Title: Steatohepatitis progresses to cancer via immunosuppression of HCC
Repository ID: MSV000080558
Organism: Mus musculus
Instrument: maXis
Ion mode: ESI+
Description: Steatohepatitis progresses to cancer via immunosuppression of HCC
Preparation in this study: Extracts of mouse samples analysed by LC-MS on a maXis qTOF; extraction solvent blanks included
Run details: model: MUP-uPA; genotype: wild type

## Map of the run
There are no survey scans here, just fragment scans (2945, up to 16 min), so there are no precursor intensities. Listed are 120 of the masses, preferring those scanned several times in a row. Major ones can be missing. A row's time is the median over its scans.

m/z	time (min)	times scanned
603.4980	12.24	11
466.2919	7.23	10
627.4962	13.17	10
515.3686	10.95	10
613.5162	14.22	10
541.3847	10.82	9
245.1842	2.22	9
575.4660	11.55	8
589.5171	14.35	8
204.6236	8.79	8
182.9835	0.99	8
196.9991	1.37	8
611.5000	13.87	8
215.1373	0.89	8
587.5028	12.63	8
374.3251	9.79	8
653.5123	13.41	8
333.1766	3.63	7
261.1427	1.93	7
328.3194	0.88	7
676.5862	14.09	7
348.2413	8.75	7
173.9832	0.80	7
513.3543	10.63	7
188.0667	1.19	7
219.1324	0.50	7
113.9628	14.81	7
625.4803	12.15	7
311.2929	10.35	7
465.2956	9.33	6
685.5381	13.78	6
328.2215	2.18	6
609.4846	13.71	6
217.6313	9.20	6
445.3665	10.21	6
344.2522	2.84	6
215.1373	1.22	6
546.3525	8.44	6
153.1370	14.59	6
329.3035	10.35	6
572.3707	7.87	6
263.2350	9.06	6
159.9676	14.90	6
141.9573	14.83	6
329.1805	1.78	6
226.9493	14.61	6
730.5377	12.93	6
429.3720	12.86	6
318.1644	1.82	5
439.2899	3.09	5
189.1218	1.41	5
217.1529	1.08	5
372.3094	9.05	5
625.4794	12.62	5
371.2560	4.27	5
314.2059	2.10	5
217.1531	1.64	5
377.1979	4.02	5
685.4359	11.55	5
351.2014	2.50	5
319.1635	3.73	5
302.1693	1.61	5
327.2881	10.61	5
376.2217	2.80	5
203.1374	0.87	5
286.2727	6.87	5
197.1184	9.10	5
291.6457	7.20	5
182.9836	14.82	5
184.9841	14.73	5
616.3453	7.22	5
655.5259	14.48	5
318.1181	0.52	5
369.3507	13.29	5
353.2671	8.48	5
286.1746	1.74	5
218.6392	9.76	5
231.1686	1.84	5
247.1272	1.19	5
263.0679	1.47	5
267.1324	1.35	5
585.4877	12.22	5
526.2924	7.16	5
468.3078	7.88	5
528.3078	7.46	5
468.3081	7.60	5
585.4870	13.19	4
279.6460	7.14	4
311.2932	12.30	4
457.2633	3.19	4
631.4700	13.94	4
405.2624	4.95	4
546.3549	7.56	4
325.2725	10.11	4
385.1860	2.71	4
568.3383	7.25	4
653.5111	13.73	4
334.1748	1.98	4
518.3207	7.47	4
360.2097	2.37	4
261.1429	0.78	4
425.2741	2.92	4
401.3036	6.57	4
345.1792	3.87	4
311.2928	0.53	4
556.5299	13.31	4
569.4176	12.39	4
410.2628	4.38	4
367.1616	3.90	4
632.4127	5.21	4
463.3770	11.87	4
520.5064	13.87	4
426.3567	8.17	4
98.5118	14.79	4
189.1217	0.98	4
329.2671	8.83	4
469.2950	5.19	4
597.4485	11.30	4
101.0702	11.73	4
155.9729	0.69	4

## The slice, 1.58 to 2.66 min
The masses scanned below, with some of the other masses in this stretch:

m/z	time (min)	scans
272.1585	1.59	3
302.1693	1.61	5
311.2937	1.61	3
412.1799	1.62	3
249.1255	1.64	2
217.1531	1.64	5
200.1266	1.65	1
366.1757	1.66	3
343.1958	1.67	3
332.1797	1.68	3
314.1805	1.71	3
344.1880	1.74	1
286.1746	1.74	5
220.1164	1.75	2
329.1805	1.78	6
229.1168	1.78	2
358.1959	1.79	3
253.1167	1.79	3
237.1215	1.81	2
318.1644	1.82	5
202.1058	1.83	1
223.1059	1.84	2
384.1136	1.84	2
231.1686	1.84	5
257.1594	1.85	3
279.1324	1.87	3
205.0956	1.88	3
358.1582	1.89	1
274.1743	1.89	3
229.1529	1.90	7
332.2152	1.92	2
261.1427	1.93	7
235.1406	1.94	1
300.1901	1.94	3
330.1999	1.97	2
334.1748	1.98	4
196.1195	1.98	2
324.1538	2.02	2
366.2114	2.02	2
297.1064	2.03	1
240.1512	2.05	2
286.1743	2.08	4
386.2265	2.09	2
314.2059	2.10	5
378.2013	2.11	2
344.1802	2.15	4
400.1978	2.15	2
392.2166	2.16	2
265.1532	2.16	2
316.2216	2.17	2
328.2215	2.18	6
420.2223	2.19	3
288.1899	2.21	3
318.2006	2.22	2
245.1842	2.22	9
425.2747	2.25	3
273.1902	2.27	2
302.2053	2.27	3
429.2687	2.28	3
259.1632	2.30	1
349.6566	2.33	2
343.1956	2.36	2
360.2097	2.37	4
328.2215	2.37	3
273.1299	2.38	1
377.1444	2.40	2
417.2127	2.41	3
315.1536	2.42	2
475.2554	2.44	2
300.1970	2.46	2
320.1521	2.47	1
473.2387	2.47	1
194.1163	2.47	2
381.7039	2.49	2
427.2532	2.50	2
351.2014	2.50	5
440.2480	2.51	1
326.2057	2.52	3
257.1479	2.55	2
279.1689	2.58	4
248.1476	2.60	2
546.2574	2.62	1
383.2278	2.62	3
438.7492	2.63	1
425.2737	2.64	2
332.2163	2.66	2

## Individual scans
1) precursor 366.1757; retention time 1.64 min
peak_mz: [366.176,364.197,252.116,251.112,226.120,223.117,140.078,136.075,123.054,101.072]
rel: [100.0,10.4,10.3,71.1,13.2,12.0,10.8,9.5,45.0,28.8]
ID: Tentative composition C16H24N5O5+. Estimated probability 0.61.
Fragment ions:
  101.072 C4H9N2O+
  123.054 C6H7N2O+
  136.075 C8H10NO+
  223.117 C10H15N4O2+
  251.112 C11H15N4O3+
  366.176 C16H24N5O5+ (precursor)
Chance of each structure for C16H23N5O5 [M+H]+:
  NC(=O)CCC(NC(=O)CCc1cnc[nH]1)C(=O)N1CCCC1C(=O)O (in silico): 19%
  other: 81%

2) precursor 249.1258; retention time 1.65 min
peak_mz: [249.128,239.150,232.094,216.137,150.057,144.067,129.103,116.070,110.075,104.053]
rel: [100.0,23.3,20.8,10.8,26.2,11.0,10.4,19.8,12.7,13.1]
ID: Composition C10H21N2O3S+; not identified further. This scan alone may not settle the call.

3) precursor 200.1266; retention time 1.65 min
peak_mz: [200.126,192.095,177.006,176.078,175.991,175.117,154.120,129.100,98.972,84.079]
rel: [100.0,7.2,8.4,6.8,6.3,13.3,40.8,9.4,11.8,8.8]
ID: Tentative composition C10H18NO3+.

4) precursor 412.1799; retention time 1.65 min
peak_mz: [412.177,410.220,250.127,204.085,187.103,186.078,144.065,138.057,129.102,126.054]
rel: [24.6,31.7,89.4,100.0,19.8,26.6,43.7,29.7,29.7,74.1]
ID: Likely formula C16H29NO11 ([M+H]+, ion C16H30NO11+). Estimated probability 0.78.
Fragment ions:
  126.054 C6H8NO2+
  144.065 C6H10NO3+
  204.085 C8H14NO5+
  250.127 C10H20NO6+
  412.177 C16H30NO11+ (precursor)
Chance of each structure for C16H29NO11 [M+H]+:
  CCOC1OC(CO)C(O)C(OC2OC(CO)C(O)C(O)C2NC(C)=O)C1O: 19%
  COC1OC(CO)C(O)C(OC)C1OC1OC(CO)C(O)C(O)C1NC(C)=O: 8%
  COCC1OC(O)C(NC(C)=O)C(OC2OC(CO)C(O)C(OC)C2O)C1O: 4%
  COOC1OC(OC2C(O)C(CO)OC(OC)C2NC(C)=O)C(O)C(O)C1C: 3%
  other: 66%

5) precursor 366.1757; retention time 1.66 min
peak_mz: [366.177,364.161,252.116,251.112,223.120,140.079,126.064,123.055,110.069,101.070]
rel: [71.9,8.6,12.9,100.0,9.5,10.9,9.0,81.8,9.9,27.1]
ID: Tentative composition C16H24N5O5+. Estimated probability 0.61.
Fragment ions:
  101.070 C4H9N2O+
  110.069 C5H8N3+
  123.055 C6H7N2O+
  126.064 C5H8N3O+
  251.112 C11H15N4O3+
  366.177 C16H24N5O5+ (precursor)
Chance of each structure for C16H23N5O5 [M+H]+:
  NC(=O)CCC(NC(=O)CCc1cnc[nH]1)C(=O)N1CCCC1C(=O)O (in silico): 19%
  other: 81%

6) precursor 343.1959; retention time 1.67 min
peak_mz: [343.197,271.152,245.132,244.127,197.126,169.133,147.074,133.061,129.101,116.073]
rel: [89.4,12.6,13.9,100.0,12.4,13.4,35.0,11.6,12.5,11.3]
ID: Tentatively Val-Pro-Gln, CC(C)C(N)C(=O)N1CCCC1C(=O)NC(CCC(N)=O)C(=O)O or a related isomer (C15H26N4O5, [M+H]+). Estimated probability 0.61.
Fragment ions:
  129.101 C6H13N2O+
  133.061 C4H9N2O3+
  147.074 C5H11N2O3+
  169.133 C9H17N2O+
  197.126 C10H17N2O2+
  244.127 C10H18N3O4+ loss of C5H9NO
  343.197 C15H27N4O5+ (precursor)

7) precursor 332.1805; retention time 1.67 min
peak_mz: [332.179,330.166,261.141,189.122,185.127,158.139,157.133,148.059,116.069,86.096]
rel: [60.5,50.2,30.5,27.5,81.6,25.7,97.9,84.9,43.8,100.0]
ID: Tentative composition C14H26N3O6+. Estimated probability 0.80.
Fragment ions:
  86.096 C5H12N+
  116.069 C5H10NO2+
  148.059 C5H10NO4+
  157.133 C8H17N2O+
  185.127 C9H17N2O2+
  189.122 C8H17N2O3+
  261.141 C11H21N2O5+ loss of C3H5NO
  332.179 C14H26N3O6+ (precursor)
Chance of each structure for C14H25N3O6 [M+H]+:
  Ile-Ala-Glu, CCC(C)C(N)C(=O)NC(C)C(=O)NC(CCC(=O)O)C(=O)O: 8%
  Ala-Ile-Glu, CCC(C)C(NC(=O)C(C)N)C(=O)NC(CCC(=O)O)C(=O)O: 8%
  other: 84%

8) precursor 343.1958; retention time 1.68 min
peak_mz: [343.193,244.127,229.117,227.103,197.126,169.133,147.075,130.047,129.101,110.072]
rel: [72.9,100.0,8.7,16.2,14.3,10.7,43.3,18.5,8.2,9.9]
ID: Tentatively Val-Pro-Gln, CC(C)C(N)C(=O)N1CCCC1C(=O)NC(CCC(N)=O)C(=O)O or a related isomer (C15H26N4O5, [M+H]+). This scan alone may not settle the call. Estimated probability 0.59.
Fragment ions:
  129.101 C6H13N2O+
  147.075 C5H11N2O3+
  169.133 C9H17N2O+
  197.126 C10H17N2O2+
  227.103 C10H15N2O4+
  229.117 C10H17N2O4+
  244.127 C10H18N3O4+ loss of C5H9NO
  343.193 C15H27N4O5+ (precursor)

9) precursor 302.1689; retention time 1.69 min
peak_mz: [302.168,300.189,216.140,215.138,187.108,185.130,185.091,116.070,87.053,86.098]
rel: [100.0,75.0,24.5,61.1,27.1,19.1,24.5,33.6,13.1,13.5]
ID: Likely formula C13H23N3O5 ([M+H]+, ion C13H24N3O5+). This scan alone may not settle the call. Estimated probability 0.71.
Fragment ions:
  86.098 C5H12N+
  87.053 C3H7N2O+
  116.070 C5H10NO2+
  185.091 C8H13N2O3+
  187.108 C8H15N2O3+
  215.138 C10H19N2O3+ loss of C3H5NO2
  302.168 C13H24N3O5+ (precursor)
Chance of each structure for C13H23N3O5 [M+H]+:
  Val-Ser-Pro, CC(C)C(N)C(=O)NC(CO)C(=O)N1CCCC1C(=O)O: 28%
  Val-Pro-Ser, CC(C)C(N)C(=O)N1CCCC1C(=O)NC(CO)C(=O)O: 17%
  other: 55%

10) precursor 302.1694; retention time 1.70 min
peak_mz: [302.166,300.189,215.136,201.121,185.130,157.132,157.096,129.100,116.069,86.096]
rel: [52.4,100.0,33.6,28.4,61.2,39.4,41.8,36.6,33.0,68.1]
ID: Likely formula C13H23N3O5 ([M+H]+, ion C13H24N3O5+). Estimated probability 0.81.
Fragment ions:
  86.096 C5H12N+
  116.069 C5H10NO2+
  129.100 C6H13N2O+
  157.096 C7H13N2O2+
  157.132 C8H17N2O+
  201.121 C9H17N2O3+
  215.136 C10H19N2O3+ loss of C3H5NO2
  302.166 C13H24N3O5+ (precursor)

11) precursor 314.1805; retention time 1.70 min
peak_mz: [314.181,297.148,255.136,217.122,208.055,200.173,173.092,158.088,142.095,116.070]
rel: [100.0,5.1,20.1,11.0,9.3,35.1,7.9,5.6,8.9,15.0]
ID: Low-mass fragments fit 116.070 C5H10NO2+. Formula: undetermined. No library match.

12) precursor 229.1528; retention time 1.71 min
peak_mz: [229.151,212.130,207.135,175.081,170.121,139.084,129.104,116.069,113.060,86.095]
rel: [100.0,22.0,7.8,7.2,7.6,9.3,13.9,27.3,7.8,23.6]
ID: Composition C11H21N2O3+; not identified further. This scan alone may not settle the call.

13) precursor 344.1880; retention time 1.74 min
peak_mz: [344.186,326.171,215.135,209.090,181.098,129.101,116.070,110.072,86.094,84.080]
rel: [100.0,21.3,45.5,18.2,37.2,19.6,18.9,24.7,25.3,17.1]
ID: Low-mass fragments fit 116.070 C5H10NO2+, 86.094 C5H12N+, 84.080 C5H10N+. Formula: undetermined. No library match.

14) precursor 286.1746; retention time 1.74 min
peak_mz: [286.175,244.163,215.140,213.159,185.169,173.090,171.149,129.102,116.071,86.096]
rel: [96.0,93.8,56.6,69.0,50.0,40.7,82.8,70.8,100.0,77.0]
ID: Likely formula C13H23N3O4 ([M+H]+, ion C13H24N3O4+). This scan alone may not settle the call. Estimated probability 0.88.
Fragment ions:
  86.096 C5H12N+
  116.071 C5H10NO2+
  129.102 C6H13N2O+
  171.149 C9H19N2O+
  173.090 C7H13N2O3+
  213.159 C11H21N2O2+ loss of C2H3NO2
  244.163 C11H22N3O3+ loss of C2H2O
  286.175 C13H24N3O4+ (precursor)

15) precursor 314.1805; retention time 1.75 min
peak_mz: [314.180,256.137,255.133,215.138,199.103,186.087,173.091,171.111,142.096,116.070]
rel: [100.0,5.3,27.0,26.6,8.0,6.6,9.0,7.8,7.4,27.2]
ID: Tentative composition C13H24N5O4+. This spectrum alone may not be enough to confirm it. Estimated probability 0.59.
Fragment ions:
  116.070 C5H10NO2+
  142.096 C6H12N3O+
  171.111 C8H15N2O2+
  173.091 C7H13N2O3+
  186.087 C7H12N3O3+
  215.138 C10H19N2O3+ loss of C3H5N3O
  255.133 C12H19N2O4+ loss of CH5N3
  314.180 C13H24N5O4+ (precursor)

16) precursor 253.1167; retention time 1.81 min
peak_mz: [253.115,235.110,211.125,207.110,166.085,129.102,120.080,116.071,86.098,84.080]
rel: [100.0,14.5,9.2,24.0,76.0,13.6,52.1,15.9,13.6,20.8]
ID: Tentatively Ser-phe, NC(CO)C(=O)NC(Cc1ccccc1)C(=O)O or a related isomer (C12H16N2O4, [M+H]+). Estimated probability 0.69.
Fragment ions:
  84.080 C5H10N+
  116.071 C5H10NO2+
  120.080 C8H10N+
  129.102 C6H13N2O+
  166.085 C9H12NO2+ loss of C3H5NO2
  207.110 C11H15N2O2+ loss of CH2O2
  253.115 C12H17N2O4+ (precursor)

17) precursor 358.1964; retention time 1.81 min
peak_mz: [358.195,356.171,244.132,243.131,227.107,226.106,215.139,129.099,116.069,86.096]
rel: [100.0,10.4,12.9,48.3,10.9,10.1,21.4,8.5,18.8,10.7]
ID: Likely formula C16H27N3O6 ([M+H]+, ion C16H28N3O6+). Estimated probability 0.92. Likely class: Carboxylic acids and derivatives. This scan alone may not settle the call.
Fragment ions:
  86.096 C5H12N+
  116.069 C5H10NO2+
  215.139 C10H19N2O3+
  226.106 C11H16NO4+
  227.107 C15H15O2+
  243.131 C11H19N2O4+
  358.195 C16H28N3O6+ (precursor)
Chance of each structure for C16H27N3O6 [M+H]+:
  NCCCCCC(=O)NC(CCC(=O)O)C(=O)N1CCCC1C(=O)O (in silico): 15%
  other: 85%

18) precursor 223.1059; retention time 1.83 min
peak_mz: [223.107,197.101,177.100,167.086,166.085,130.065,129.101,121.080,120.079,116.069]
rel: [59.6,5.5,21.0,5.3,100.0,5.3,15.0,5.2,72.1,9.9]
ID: Tentative: Glycyl-L-phenylalanine (C11H14N2O3, [M+H]+), NCC(=O)NC(Cc1ccccc1)C(=O)O, or a close isomer.
Fragment ions:
  120.079 C8H10N+
  166.085 C9H12NO2+ loss of C2H3NO
  177.100 C10H13N2O+ loss of CH2O2
  223.107 C11H15N2O3+ (precursor)

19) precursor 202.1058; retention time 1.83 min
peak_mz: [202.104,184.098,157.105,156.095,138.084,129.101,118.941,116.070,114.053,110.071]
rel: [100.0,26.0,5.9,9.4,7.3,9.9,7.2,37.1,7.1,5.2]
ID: Tentative composition C9H16NO4+. Estimated probability 0.68.
Fragment ions:
  114.053 C5H8NO2+ loss of C4H8O2
  116.070 C5H10NO2+ loss of C4H6O2
  184.098 C9H14NO3+ loss of H2O
  202.104 C9H16NO4+ (precursor)
Chance of each structure for C9H15NO4 [M+H]+:
  CC(CO)C(=O)N1CCCC1C(=O)O: 19%
  other: 81%

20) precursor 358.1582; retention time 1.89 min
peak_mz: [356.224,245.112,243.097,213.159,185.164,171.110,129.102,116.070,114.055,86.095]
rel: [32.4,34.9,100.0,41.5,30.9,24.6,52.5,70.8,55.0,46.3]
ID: Low-mass fragments fit 116.070 C5H10NO2+, 114.055 C5H8NO2+, 86.095 C5H12N+. Ranked ion formulas (unconfirmed): C15H24N3O7+, score 0.08. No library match.

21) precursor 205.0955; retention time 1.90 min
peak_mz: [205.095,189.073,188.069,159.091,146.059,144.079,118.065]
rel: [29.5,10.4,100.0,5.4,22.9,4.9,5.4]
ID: Neutral formula C11H12N2O2 ([M+H]+); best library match Tryptophan, SMILES NC(Cc1c[nH]c2ccccc12)C(=O)O. Ambiguous: O=C(O)CNCc1c[nH]c2ccccc12 fits too.
Fragment ions:
  118.065 C8H8N+ loss of C3H5NO2
  144.079 C10H10N+ loss of CH3NO2
  146.059 C9H8NO+ loss of C2H5NO
  159.091 C10H11N2+ loss of CH2O2
  188.069 C11H10NO2+ loss of NH3
  205.095 C11H13N2O2+ (precursor)

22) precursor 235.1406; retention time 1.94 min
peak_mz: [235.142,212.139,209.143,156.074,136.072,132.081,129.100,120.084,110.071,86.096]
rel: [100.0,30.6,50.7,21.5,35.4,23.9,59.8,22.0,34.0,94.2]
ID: Low-mass fragments fit 86.096 C5H12N+. Formula: undetermined. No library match.

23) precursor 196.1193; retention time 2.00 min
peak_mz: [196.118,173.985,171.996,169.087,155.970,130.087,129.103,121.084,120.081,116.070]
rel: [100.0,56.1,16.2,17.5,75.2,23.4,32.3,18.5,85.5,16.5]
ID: Low-mass fragments fit 130.087 C6H12NO2+. Formula: undetermined. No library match.

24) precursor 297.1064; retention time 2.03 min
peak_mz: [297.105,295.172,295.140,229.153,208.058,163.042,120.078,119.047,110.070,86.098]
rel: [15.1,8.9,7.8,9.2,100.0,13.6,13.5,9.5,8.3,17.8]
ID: Low-mass fragments fit 86.098 C5H12N+. Ranked ion formulas (unconfirmed): C13H17N2O6+, score 0.24. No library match.

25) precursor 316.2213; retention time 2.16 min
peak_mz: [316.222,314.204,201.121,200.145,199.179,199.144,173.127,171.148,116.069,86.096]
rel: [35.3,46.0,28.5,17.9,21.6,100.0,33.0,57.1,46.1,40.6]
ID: Likely formula C15H29N3O4 ([M+H]+, ion C15H30N3O4+). Estimated probability 0.95.
Fragment ions:
  86.096 C5H12N+
  116.069 C5H10NO2+
  171.148 C9H19N2O+
  173.127 C8H17N2O2+
  199.144 C10H19N2O2+
  199.179 C11H23N2O+
  201.121 C9H17N2O3+
  316.222 C15H30N3O4+ (precursor)

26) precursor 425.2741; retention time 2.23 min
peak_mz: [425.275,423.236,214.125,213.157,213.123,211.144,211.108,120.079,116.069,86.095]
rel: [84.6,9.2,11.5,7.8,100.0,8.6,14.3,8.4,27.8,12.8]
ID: Tentative composition C21H37N4O5+. This scan alone may not settle the call. Estimated probability 0.69.
Fragment ions:
  86.095 C5H12N+
  116.069 C5H10NO2+
  120.079 C8H10N+
  211.144 C11H19N2O2+
  213.123 C10H17N2O3+
  213.157 C11H21N2O2+
  425.275 C21H37N4O5+ (precursor)

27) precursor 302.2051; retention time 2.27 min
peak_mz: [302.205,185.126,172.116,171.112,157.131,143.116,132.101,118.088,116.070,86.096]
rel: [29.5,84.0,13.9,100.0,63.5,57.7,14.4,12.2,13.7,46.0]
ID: Likely formula C14H27N3O4 ([M+H]+, ion C14H28N3O4+). Estimated probability 0.95.
Fragment ions:
  86.096 C5H12N+
  116.070 C5H10NO2+
  132.101 C6H14NO2+
  143.116 C7H15N2O+
  157.131 C8H17N2O+
  171.112 C8H15N2O2+
  185.126 C9H17N2O2+
  302.205 C14H28N3O4+ (precursor)
Chance of each structure for C14H27N3O4 [M+H]+:
  Ala-Leu-Val, CC(C)CC(NC(=O)C(C)N)C(=O)NC(C(=O)O)C(C)C: 17%
  Ala-Ile-Val, CCC(C)C(NC(=O)C(C)N)C(=O)NC(C(=O)O)C(C)C: 9%
  Ala-Val-Leu, CC(C)CC(NC(=O)C(NC(=O)C(C)N)C(C)C)C(=O)O: 3%
  other: 71%

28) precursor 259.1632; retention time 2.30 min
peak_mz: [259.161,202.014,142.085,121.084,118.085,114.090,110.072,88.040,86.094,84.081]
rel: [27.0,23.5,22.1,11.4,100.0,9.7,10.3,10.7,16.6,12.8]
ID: Tentative composition C12H23N2O4+. Estimated probability 0.55. Likely class: Carboxylic acids and derivatives.
Fragment ions:
  84.081 C5H10N+
  86.094 C5H12N+
  88.040 C3H6NO2+
  114.090 C6H12NO+
  118.085 C5H12NO2+
  121.084 C5H13O3+
  142.085 C7H12NO2+
  259.161 C12H23N2O4+ (precursor)
Chance of each structure for C12H22N2O4 [M+H]+:
  CCCCC(=O)NCC(=O)NC(C(=O)O)C(C)C (in silico): 10%
  other: 90%

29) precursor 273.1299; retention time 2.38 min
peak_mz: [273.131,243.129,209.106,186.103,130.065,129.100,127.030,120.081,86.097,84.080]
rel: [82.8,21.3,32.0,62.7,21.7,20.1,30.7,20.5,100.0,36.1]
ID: Low-mass fragments fit 86.097 C5H12N+, 84.080 C5H10N+. Formula: undetermined. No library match.

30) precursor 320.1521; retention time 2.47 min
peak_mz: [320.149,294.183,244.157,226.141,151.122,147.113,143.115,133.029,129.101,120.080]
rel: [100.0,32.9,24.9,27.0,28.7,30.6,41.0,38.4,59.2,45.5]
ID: Low-mass fragments fit 120.080 C8H10N+. Formula: undetermined. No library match.

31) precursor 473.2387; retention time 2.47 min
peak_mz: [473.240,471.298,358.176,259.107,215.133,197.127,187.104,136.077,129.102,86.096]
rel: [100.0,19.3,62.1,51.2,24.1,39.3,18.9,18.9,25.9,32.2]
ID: Low-mass fragments fit 86.096 C5H12N+. Formula: undetermined. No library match.

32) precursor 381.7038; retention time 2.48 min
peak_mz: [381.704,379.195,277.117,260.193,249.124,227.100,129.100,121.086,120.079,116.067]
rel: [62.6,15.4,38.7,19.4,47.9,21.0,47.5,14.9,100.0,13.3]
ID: Formula: undetermined. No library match.

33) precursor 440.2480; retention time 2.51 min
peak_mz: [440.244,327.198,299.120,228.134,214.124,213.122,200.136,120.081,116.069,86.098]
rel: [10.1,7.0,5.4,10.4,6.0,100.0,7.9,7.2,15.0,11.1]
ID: Low-mass fragments fit 116.069 C5H10NO2+, 86.098 C5H12N+. Formula: undetermined. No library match.

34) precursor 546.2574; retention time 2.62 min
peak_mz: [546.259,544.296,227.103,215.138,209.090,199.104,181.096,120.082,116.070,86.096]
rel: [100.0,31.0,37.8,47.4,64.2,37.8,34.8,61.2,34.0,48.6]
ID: Low-mass fragments fit 116.070 C5H10NO2+, 86.096 C5H12N+. Formula: undetermined. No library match.

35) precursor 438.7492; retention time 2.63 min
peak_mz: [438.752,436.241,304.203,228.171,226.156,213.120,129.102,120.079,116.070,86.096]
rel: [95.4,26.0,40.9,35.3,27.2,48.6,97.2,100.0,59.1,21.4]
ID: Low-mass fragments fit 116.070 C5H10NO2+, 86.096 C5H12N+. Formula: undetermined. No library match.

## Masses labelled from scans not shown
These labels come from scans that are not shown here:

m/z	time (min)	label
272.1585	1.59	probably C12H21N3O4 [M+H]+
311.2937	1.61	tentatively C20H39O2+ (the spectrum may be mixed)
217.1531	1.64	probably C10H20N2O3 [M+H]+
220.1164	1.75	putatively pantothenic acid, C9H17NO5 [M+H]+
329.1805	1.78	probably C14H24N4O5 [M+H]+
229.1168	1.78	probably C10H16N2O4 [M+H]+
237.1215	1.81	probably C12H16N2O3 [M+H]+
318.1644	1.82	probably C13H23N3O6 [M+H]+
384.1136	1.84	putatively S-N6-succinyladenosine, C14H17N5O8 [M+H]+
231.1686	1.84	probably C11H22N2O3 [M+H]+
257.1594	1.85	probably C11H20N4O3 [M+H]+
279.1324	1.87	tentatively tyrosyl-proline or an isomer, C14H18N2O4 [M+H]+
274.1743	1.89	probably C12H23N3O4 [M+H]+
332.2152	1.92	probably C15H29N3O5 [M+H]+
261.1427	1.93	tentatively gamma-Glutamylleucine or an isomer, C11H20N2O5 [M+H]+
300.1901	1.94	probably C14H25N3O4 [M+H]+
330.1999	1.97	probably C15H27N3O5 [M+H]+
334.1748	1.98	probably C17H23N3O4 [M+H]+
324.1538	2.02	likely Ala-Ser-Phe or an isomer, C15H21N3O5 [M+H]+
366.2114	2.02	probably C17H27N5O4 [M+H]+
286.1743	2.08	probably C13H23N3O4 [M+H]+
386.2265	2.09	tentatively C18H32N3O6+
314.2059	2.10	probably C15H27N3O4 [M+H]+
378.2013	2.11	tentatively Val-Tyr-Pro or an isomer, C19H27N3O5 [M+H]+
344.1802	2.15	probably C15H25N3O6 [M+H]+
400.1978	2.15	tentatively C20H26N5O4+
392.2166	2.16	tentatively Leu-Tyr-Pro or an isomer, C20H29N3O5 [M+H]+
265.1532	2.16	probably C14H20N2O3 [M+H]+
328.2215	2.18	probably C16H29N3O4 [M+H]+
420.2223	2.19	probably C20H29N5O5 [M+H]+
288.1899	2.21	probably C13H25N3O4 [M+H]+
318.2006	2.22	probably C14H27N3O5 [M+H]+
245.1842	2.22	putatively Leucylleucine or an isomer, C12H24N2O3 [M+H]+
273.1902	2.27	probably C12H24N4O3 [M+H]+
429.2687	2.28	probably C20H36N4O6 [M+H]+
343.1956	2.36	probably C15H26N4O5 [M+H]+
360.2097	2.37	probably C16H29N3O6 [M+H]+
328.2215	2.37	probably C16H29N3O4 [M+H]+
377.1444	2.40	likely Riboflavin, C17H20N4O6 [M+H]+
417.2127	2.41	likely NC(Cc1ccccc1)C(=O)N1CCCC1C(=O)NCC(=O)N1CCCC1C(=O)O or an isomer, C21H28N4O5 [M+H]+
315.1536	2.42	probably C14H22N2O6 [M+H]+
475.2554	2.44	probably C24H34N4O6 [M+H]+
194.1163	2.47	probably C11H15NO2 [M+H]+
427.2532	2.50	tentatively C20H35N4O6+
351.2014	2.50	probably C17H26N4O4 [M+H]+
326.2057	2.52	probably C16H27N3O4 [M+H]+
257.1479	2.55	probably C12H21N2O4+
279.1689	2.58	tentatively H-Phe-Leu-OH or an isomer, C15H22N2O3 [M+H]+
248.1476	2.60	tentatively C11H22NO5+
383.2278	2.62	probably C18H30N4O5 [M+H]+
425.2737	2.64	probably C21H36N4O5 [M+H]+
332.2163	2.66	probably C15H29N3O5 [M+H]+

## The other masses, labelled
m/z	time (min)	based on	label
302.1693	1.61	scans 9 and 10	probably C13H23N3O5 [M+H]+
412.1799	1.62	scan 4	probably C16H29NO11 [M+H]+
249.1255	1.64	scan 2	probably C10H21N2O3S+
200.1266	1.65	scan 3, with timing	probably [M+H-NH3]+ of the molecule that gives 217.1531 (C10H20N2O3)
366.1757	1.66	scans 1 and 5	tentatively C16H24N5O5+
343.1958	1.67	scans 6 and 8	tentatively Val-Pro-Gln or an isomer, C15H26N4O5 [M+H]+
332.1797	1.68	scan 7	tentatively C14H26N3O6+
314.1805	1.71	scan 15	tentatively C13H24N5O4+
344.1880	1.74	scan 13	unknown
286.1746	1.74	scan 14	probably C13H23N3O4 [M+H]+
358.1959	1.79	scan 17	probably C16H27N3O6 [M+H]+
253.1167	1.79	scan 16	tentatively Ser-phe or an isomer, C12H16N2O4 [M+H]+
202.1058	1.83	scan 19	tentatively C9H16NO4+
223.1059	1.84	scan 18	tentatively Glycyl-L-phenylalanine or an isomer, C11H14N2O3 [M+H]+
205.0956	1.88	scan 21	putatively Tryptophan or an isomer, C11H12N2O2 [M+H]+
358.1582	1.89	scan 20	unknown
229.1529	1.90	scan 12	probably C11H21N2O3+
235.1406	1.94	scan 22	unknown
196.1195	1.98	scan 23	unknown
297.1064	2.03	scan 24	unknown
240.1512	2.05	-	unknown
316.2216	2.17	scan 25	probably C15H29N3O4 [M+H]+
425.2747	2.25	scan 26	tentatively C21H37N4O5+
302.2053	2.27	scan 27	probably C14H27N3O4 [M+H]+
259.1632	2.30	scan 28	tentatively C12H23N2O4+
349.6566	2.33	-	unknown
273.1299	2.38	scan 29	unknown
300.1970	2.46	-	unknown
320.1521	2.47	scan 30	unknown
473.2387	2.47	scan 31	unknown
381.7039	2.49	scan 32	unknown
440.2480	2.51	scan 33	unknown
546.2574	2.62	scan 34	unknown
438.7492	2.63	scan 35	unknown

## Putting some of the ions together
- At 1.64 min, 2 masses probably come from one molecule, C10H20N2O3: 217.1531 [M+H]+ and 200.1266 [M+H-NH3]+.